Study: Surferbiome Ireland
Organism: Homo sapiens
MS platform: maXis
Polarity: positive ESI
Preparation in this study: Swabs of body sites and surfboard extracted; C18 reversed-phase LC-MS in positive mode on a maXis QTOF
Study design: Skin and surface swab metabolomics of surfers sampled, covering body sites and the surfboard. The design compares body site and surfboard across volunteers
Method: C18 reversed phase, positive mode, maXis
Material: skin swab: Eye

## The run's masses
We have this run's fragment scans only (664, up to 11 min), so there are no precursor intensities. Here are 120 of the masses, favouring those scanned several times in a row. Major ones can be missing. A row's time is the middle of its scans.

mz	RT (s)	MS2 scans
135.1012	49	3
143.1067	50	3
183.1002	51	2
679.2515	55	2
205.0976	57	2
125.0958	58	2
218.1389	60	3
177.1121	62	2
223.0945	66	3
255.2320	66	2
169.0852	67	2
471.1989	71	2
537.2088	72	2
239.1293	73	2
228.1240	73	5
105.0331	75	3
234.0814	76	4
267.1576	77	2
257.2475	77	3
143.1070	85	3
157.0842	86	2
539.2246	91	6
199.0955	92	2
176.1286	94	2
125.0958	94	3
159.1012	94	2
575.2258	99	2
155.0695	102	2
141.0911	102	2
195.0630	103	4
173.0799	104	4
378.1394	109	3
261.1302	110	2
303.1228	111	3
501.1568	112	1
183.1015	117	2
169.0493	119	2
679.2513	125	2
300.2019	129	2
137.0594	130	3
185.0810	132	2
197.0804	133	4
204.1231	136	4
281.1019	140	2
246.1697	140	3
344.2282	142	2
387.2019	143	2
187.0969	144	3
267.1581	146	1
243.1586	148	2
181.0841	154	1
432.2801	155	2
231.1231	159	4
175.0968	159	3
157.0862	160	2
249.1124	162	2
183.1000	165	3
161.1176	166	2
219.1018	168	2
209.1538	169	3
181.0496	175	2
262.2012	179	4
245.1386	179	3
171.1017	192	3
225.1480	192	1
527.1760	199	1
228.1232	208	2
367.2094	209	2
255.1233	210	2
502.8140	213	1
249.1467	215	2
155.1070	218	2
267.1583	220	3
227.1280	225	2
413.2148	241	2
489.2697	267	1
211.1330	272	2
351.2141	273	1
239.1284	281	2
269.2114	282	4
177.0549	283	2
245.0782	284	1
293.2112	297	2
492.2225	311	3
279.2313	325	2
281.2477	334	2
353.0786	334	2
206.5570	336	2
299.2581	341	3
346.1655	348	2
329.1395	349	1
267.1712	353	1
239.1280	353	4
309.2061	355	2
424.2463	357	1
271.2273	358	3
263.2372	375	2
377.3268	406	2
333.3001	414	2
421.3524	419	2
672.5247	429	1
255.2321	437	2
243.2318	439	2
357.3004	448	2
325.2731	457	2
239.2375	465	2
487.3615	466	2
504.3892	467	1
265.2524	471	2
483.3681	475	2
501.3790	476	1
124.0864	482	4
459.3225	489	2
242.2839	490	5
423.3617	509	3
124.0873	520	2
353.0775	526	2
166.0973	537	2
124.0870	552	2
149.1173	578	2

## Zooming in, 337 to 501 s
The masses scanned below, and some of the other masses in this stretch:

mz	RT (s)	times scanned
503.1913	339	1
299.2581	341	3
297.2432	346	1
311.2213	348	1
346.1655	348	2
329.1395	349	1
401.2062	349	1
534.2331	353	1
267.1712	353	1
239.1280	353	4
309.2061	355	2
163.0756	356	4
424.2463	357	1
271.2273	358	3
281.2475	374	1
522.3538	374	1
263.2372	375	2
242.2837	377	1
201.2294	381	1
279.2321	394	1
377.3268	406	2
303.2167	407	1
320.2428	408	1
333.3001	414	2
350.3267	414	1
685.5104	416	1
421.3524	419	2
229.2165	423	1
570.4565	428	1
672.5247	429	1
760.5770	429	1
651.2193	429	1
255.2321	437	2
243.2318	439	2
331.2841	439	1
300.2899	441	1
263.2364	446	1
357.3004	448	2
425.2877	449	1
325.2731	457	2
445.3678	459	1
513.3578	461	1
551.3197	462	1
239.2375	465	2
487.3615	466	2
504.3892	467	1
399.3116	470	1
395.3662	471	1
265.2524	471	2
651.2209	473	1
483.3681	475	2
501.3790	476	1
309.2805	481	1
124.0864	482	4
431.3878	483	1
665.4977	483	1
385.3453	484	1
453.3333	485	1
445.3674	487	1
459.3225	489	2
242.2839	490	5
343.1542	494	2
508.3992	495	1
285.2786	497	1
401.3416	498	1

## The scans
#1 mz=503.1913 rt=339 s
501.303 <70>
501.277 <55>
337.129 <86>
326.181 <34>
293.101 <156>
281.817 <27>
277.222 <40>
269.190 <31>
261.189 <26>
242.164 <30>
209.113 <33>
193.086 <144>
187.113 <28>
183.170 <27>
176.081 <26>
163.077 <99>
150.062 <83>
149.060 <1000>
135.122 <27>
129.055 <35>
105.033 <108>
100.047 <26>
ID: C26H31O10+; most likely C26H30O10 as [M+H]+. No structure assigned. (p = 0.93).
Fragment ions:
  337.129 C17H21O7+
  293.101 C15H17O6+
  193.086 C11H13O3+
  149.060 C9H9O2+
  105.033 C7H5O+
Possible structures for C26H30O10 [M+H]+ (probability):
  O=C(CCC(=O)OCCOCCOC(=O)c1ccccc1)OCCOCCOC(=O)c1ccccc1 (in silico): 22%
  not listed: 78%

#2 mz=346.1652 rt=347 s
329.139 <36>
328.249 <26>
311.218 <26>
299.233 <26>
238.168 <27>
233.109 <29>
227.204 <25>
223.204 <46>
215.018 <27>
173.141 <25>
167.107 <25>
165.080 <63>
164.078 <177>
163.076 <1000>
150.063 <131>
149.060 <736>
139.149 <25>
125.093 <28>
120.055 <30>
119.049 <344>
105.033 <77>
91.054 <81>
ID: C19H24NO5+; most likely C19H20O5 as [M+NH4]+. No structure assigned. (p = 0.96).
Fragment ions:
  163.076 C10H11O2+
  149.060 C9H9O2+
  119.049 C8H7O+
  105.033 C7H5O+
  91.054 C7H7+
Possible structures for C19H20O5 [M+NH4]+ (probability):
  2-(2-benzoyloxyethoxy)ethyl 4-methylbenzoate, Cc1ccc(C(=O)OCCOCCOC(=O)c2ccccc2)cc1: 39%
  Cc1cccc(C(=O)OCCOCCOC(=O)c2ccccc2)c1 (in silico): 4%
  not listed: 57%

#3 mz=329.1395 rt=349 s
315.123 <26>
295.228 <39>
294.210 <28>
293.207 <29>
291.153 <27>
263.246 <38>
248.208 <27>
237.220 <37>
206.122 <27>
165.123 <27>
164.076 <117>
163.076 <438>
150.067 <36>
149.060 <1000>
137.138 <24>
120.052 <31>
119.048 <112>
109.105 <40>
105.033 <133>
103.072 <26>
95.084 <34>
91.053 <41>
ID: Appears at about the same time as scan 2, and the two masses fit one molecule, C19H20O5, as [M+NH4]+ there and [M+H]+ here. [M+H]+ of C19H20O5; best candidate, uncertain: 2-(2-benzoyloxyethoxy)ethyl 4-methylbenzoate, Cc1ccc(C(=O)OCCOCCOC(=O)c2ccccc2)cc1. (p = 0.58). Class: Benzene and substituted derivatives.
Fragment ions:
  163.076 C10H11O2+
  149.060 C9H9O2+
  119.048 C8H7O+
  105.033 C7H5O+
Possible structures for C19H20O5 [M+H]+ (probability):
  2-(2-benzoyloxyethoxy)ethyl 4-methylbenzoate, Cc1ccc(C(=O)OCCOCCOC(=O)c2ccccc2)cc1: 58%
  not listed: 42%

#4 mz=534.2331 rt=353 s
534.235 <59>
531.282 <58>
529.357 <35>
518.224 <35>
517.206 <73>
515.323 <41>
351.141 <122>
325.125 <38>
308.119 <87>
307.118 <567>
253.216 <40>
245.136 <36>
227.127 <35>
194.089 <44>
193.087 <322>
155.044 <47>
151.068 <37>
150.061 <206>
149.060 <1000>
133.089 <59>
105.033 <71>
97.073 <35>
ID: C27H36NO10+; most likely C27H32O10 as [M+NH4]+. No structure assigned. (p = 0.93).
Fragment ions:
  534.235 C27H36NO10+ precursor
  517.206 C27H33O10+ (NH3 lost)
  307.118 C16H19O6+
  253.216 C16H29O2+
  193.087 C11H13O3+
  149.060 C9H9O2+
  105.033 C7H5O+
Possible structures for C27H32O10 [M+NH4]+ (probability):
  O=C(CCCC(=O)OCCOCCOC(=O)c1ccccc1)OCCOCCOC(=O)c1ccccc1 (in silico): 20%
  not listed: 80%

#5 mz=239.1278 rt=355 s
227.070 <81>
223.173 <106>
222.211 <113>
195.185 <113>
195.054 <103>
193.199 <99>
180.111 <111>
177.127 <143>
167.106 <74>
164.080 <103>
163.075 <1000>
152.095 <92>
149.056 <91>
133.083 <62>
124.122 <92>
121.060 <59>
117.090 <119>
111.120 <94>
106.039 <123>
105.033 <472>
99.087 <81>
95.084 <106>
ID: C13H19O4+; most likely C13H18O4 as [M+H]+. No structure assigned. (p = 0.93).
Fragment ions:
  177.127 C12H17O+ (CH2O3 lost)
  167.106 C10H15O2+ (C3H4O2 lost)
  163.075 C10H11O2+ (C3H8O2 lost)
  105.033 C7H5O+
Possible structures for C13H18O4 [M+H]+ (probability):
  1-(2-hydroxypropoxy)propan-2-yl benzoate, CC(O)COCC(C)OC(=O)c1ccccc1: 37%
  1-(1-hydroxypropan-2-yloxy)propan-2-yl benzoate, CC(CO)OCC(C)OC(=O)c1ccccc1: 9%
  not listed: 54%

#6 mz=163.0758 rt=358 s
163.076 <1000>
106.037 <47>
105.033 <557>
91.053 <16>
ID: Ion formula C10H11O2+; adduct and structure open. Possibly formed in the source. (p = 1.00).
Fragment ions:
  163.076 C10H11O2+ precursor
  105.033 C7H5O+ (C3H6O lost)

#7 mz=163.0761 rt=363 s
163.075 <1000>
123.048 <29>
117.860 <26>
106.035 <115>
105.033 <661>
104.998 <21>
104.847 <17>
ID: Ion formula C10H11O2+; adduct and structure open. (p = 1.00).
Fragment ions:
  163.075 C10H11O2+ precursor
  105.033 C7H5O+ (C3H6O lost)
Possible structures (probability):
  Allyl benzoate, C=CCOC(=O)c1ccccc1 as [M+H]+: 21%
  Benzoylacetone, CC(=O)CC(=O)c1ccccc1 as [M+H]+: 11%
  3-hydroxypropyl benzoate, O=C(OCCCO)c1ccccc1 as [M+H-H2O]+: 6%
  not listed: 62%

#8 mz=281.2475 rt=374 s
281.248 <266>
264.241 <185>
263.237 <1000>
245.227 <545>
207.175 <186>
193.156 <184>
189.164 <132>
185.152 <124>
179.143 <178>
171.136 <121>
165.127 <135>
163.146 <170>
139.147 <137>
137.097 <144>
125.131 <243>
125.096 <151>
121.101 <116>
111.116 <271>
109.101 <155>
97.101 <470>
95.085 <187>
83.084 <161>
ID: Ion formula C18H33O2+; adduct and structure open. (p = 1.00).
Fragment ions:
  281.248 C18H33O2+ precursor
  263.237 C18H31O+ (H2O lost)
  245.227 C18H29+ (2 H2O lost)
  207.175 C14H23O+ (C4H10O lost)
  185.152 C11H21O2+ (C7H12 lost)
  179.143 C12H19O+
  165.127 C11H17O+
  139.147 C10H19+
  137.097 C9H13O+
  125.096 C8H13O+
  121.101 C9H13+
  111.116 C8H15+
  109.101 C8H13+
  97.101 C7H13+
  95.085 C7H11+
  83.084 C6H11+

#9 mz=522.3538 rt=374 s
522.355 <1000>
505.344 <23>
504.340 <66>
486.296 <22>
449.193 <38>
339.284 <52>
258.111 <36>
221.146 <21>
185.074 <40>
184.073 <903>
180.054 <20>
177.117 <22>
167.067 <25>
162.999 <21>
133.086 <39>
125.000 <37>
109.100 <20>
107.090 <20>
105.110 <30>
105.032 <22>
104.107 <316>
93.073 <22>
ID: LPC 18:1, C26H52NO7P, [M+H]+; lysophosphatidylcholine by its class-specific fragments.
Fragment ions:
  522.355 C26H53NO7P+ precursor
  258.111 C8H21NO6P+
  184.073 C5H15NO4P+
  125.000 C2H6O4P+
  104.107 C5H14NO+

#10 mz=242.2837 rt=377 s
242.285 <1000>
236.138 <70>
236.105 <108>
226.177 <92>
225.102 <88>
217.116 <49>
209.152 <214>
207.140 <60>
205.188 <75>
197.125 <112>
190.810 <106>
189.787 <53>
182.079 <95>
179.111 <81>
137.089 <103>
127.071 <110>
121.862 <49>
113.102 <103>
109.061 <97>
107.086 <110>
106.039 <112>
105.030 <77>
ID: Best ion formula, uncertain: C16H36N+. A better scan would help confirm this.

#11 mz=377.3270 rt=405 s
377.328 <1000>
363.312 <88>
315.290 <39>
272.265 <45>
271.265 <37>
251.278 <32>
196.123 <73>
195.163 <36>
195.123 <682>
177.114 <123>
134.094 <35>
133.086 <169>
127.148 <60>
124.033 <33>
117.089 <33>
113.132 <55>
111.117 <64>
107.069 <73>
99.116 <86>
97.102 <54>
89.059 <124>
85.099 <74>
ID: C21H45O5+; most likely C21H44O5 as [M+H]+. No structure assigned. (p = 0.92).
Fragment ions:
  377.328 C21H45O5+ precursor
  363.312 C20H43O5+ (CH2 lost)
  315.290 C19H39O3+ (C2H6O2 lost)
  271.265 C17H35O2+
  195.123 C8H19O5+
  127.148 C9H19+
  113.132 C8H17+
  111.117 C8H15+
  97.102 C7H13+
Possible structures for C21H44O5 [M+H]+ (probability):
  2-[2-[2-(2-tridecoxyethoxy)ethoxy]ethoxy]ethanol, CCCCCCCCCCCCCOCCOCCOCCOCCO: 43%
  2-[2-[2-[2-(11-methyldodecoxy)ethoxy]ethoxy]ethoxy]ethanol, CC(C)CCCCCCCCCCOCCOCCOCCOCCO: 5%
  not listed: 52%

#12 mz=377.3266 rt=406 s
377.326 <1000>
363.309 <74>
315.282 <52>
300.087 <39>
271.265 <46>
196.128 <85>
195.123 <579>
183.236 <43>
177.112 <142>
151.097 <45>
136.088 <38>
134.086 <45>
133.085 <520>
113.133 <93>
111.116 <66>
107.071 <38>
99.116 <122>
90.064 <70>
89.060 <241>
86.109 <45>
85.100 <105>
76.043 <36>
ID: C21H45O5+; most likely C21H44O5 as [M+H]+. No structure assigned. (p = 0.95).
Fragment ions:
  377.326 C21H45O5+ precursor
  363.309 C20H43O5+ (CH2 lost)
  195.123 C8H19O5+
  151.097 C6H15O4+
  113.133 C8H17+
  111.116 C8H15+
  99.116 C7H15+
Possible structures for C21H44O5 [M+H]+ (probability):
  2-[2-[2-(2-tridecoxyethoxy)ethoxy]ethoxy]ethanol, CCCCCCCCCCCCCOCCOCCOCCOCCO: 43%
  2-[2-[2-[2-(11-methyldodecoxy)ethoxy]ethoxy]ethoxy]ethanol, CC(C)CCCCCCCCCCOCCOCCOCCOCCO: 5%
  not listed: 52%

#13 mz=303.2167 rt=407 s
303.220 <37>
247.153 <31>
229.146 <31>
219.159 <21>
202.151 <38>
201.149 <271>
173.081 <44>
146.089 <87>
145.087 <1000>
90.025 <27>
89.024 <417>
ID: [M+H]+ of C16H30O5, probably dibutyl 2-butoxybutanedioate, CCCCOC(=O)CC(OCCCC)C(=O)OCCCC. (p = 0.72).
Fragment ions:
  303.220 C16H31O5+ precursor
  201.149 C11H21O3+
  173.081 C8H13O4+
  145.087 C7H13O3+
  89.024 C3H5O3+
Possible structures for C16H30O5 [M+H]+ (probability):
  dibutyl 2-butoxybutanedioate, CCCCOC(=O)CC(OCCCC)C(=O)OCCCC: 72%
  bis(2-methylpropyl) 2-(2-methylpropoxy)butanedioate, CC(C)COC(=O)CC(OCC(C)C)C(=O)OCC(C)C: 3%
  not listed: 25%

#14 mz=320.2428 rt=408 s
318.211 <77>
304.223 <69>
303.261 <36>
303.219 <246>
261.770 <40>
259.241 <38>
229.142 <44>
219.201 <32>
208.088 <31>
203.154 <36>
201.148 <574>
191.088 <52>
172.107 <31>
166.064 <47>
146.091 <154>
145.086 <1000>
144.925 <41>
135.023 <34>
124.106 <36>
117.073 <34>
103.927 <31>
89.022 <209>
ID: Elutes with scan 13, and the two masses fit one molecule, C16H30O5, as [M+H]+ there and [M+NH4]+ here. Without that clue: Tentative formulas, best first: C16H34NO5+ 0.23. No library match.

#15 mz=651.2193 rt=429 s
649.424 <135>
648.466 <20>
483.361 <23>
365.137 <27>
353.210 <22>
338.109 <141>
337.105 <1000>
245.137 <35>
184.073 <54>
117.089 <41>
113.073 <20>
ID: Ion formula C36H36NaO10+; adduct and structure open. (p = 0.98).
Fragment ions:
  337.105 C18H18NaO5+

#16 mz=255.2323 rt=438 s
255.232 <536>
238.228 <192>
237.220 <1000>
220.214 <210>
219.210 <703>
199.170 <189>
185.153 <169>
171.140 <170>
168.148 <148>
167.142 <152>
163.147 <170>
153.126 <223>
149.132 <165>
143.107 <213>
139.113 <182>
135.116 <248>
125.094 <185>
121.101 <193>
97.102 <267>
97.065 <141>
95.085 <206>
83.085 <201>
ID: Ion formula C16H31O2+; adduct and structure open. (p = 1.00).
Fragment ions:
  255.232 C16H31O2+ precursor
  237.220 C16H29O+ (H2O lost)
  219.210 C16H27+ (2 H2O lost)
  199.170 C12H23O2+ (C4H8 lost)
  185.153 C11H21O2+ (C5H10 lost)
  143.107 C8H15O2+
  139.113 C9H15O+
  135.116 C10H15+
  121.101 C9H13+
  97.102 C7H13+
  97.065 C6H9O+
  95.085 C7H11+
  83.085 C6H11+

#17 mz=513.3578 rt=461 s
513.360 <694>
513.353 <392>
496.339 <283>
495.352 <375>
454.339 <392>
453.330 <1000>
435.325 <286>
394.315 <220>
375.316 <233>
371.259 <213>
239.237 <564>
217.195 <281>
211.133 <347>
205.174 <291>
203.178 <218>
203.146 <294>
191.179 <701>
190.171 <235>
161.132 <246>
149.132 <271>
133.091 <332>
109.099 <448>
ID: Ion formula C32H49O5+; adduct and structure open.

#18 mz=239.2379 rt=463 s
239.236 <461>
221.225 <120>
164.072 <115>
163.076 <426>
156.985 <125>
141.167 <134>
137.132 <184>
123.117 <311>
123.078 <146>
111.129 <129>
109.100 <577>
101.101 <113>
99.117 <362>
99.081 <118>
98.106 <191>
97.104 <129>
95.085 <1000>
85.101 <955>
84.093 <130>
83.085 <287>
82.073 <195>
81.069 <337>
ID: Ion formula C16H31O+; adduct and structure open. (p = 1.00).
Fragment ions:
  239.236 C16H31O+ precursor
  221.225 C16H29+ (H2O lost)
  137.132 C10H17+
  123.117 C9H15+
  99.117 C7H15+
  99.081 C6H11O+
  95.085 C7H11+
  85.101 C6H13+
  83.085 C6H11+

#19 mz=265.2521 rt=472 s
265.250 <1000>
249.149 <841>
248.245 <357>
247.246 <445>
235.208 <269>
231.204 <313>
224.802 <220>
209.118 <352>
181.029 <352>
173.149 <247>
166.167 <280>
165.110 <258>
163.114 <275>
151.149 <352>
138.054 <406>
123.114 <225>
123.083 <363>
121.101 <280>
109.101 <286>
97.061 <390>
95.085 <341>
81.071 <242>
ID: Small ions: 121.101 C9H13+, 109.101 C8H13+, 95.085 C7H11+. No formula scored well. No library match.

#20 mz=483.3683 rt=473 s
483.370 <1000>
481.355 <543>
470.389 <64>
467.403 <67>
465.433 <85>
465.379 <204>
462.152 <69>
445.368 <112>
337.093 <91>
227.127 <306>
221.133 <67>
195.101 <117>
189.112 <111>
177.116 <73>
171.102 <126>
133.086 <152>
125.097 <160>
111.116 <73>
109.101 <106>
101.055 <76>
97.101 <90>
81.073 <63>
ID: Best ion formula, uncertain: C28H51O6+. Possibly formed in the source.

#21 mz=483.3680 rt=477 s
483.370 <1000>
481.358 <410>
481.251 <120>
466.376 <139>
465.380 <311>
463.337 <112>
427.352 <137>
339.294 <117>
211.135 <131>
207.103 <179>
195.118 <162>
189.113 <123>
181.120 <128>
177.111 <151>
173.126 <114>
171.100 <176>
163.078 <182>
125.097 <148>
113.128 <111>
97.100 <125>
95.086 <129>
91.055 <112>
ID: Best ion formula, uncertain: C28H51O6+. Possibly formed in the source.

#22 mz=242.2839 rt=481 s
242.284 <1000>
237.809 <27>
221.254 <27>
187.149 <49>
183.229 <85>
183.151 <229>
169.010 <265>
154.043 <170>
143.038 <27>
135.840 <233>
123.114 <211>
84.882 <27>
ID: Best ion formula, uncertain: C16H36N+. A better scan would help confirm this.

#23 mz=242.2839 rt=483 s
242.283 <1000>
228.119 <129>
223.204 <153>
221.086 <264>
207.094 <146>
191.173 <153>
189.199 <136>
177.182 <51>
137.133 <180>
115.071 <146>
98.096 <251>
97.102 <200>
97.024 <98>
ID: Best ion formula, uncertain: C16H36N+. A better scan would help confirm this.

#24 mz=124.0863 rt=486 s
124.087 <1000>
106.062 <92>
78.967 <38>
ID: Best ion formula, uncertain: C6H10N3+. A better scan would help confirm this.

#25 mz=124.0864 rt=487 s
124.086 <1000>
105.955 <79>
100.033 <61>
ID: Best ion formula, uncertain: C6H10N3+. A better scan would help confirm this.

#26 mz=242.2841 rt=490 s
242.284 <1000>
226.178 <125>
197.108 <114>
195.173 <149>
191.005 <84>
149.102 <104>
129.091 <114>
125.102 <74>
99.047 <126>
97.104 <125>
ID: Best ion formula, uncertain: C16H36N+.

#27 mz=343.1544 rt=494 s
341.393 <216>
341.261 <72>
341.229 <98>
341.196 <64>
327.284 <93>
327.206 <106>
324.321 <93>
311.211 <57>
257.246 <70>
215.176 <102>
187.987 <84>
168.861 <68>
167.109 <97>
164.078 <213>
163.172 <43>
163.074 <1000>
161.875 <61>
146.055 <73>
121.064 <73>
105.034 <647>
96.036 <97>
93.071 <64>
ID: [M+H]+ of C20H22O5; probably Di(propylene glycol) dibenzoate, CC(COCC(C)OC(=O)c1ccccc1)OC(=O)c1ccccc1 or a near isomer. (p = 0.74).
Fragment ions:
  163.074 C10H11O2+
  121.064 C8H9O+
  105.034 C7H5O+
  93.071 C7H9+
Possible structures for C20H22O5 [M+H]+ (probability):
  Di(propylene glycol) dibenzoate, CC(COCC(C)OC(=O)c1ccccc1)OC(=O)c1ccccc1: 40%
  2-(2-benzoyloxypropoxy)propyl benzoate, CC(COC(=O)c1ccccc1)OCC(C)OC(=O)c1ccccc1: 21%
  3-(3-benzoyloxypropoxy)propyl benzoate, O=C(OCCCOCCCOC(=O)c1ccccc1)c1ccccc1: 11%
  3-(2-benzoyloxypropoxy)propyl benzoate, CC(COCCCOC(=O)c1ccccc1)OC(=O)c1ccccc1: 3%
  not listed: 25%

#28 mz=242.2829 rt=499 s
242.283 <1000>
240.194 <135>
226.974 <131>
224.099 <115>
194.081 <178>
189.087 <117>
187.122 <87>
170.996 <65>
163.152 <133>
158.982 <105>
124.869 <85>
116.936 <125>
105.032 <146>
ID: Best ion formula, uncertain: C16H36N+. A better scan would help confirm this. Much of the strong signal is not assigned to this ion.

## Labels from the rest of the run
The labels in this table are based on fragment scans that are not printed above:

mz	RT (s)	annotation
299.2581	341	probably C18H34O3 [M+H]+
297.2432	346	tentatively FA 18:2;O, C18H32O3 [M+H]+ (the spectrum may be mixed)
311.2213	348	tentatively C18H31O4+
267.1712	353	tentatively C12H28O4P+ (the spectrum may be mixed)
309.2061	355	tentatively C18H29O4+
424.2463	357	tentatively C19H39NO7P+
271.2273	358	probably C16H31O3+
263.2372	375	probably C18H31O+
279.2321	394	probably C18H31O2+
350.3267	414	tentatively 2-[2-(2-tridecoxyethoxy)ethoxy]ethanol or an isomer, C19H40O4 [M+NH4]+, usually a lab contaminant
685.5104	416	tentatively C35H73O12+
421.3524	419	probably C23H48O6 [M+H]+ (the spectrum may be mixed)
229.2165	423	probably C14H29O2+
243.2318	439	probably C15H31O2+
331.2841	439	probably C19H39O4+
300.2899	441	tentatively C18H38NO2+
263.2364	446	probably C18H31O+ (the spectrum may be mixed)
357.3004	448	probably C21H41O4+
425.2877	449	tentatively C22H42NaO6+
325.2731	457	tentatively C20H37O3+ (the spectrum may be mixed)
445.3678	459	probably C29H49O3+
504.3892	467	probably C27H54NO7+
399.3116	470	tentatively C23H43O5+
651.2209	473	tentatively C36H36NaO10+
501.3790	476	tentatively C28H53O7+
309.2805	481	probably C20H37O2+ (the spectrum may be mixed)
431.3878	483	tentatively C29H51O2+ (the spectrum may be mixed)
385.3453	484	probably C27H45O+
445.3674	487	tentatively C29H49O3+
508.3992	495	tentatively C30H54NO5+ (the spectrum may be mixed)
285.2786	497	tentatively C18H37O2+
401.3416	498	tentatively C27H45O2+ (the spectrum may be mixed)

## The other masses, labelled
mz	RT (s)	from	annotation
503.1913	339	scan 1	probably C26H30O10 [M+H]+
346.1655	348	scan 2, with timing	probably [M+NH4]+ of the molecule that gives 329.1395 (tentatively 2-(2-benzoyloxyethoxy)ethyl 4-methylbenzoate), usually a lab contaminant
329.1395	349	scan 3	tentatively 2-(2-benzoyloxyethoxy)ethyl 4-methylbenzoate, C19H20O5 [M+H]+, usually a lab contaminant
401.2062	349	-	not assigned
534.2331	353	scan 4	probably C27H32O10 [M+NH4]+
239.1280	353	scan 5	probably C13H18O4 [M+H]+
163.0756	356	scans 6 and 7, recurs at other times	C10H11O2+ (perhaps background, or a peak's tail)
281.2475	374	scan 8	C18H33O2+
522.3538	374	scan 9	LPC 18:1, C26H52NO7P [M+H]+
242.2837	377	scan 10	tentatively C16H36N+
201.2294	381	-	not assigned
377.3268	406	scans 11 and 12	probably C21H44O5 [M+H]+
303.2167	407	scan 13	likely dibutyl 2-butoxybutanedioate, C16H30O5 [M+H]+, usually a lab contaminant
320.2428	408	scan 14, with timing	probably [M+NH4]+ of the molecule that gives 303.2167 (likely dibutyl 2-butoxybutanedioate), usually a lab contaminant
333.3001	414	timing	probably [M+H]+ of the molecule that gives 350.3267 (tentatively 2-[2-(2-tridecoxyethoxy)ethoxy]ethanol or an isomer), usually a lab contaminant
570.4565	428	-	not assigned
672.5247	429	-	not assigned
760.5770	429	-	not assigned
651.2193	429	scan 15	C36H36NaO10+
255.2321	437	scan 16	C16H31O2+
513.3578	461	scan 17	probably C32H49O5+
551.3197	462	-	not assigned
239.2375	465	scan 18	C16H31O+
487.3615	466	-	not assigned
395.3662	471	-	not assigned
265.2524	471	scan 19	not assigned
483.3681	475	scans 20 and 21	tentatively C28H51O6+
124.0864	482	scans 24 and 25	tentatively C6H10N3+
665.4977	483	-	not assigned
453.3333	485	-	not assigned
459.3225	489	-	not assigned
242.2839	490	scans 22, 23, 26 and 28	tentatively C16H36N+
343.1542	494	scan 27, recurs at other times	likely Di(propylene glycol) dibenzoate or an isomer, C20H22O5 [M+H]+, usually a lab contaminant (perhaps background, or a peak's tail)

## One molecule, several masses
- At 349 s, 2 masses probably come from one molecule, tentatively 2-(2-benzoyloxyethoxy)ethyl 4-methylbenzoate (C19H20O5), usually a lab contaminant: 329.1395 [M+H]+ and 346.1655 [M+NH4]+.
- At 407 s, 2 masses probably come from one molecule, likely dibutyl 2-butoxybutanedioate (C16H30O5), usually a lab contaminant: 303.2167 [M+H]+ and 320.2428 [M+NH4]+.
- At 414 s, 2 masses probably come from one molecule, tentatively 2-[2-(2-tridecoxyethoxy)ethoxy]ethanol or an isomer (C19H40O4), usually a lab contaminant: 350.3267 [M+NH4]+ and 333.3001 [M+H]+.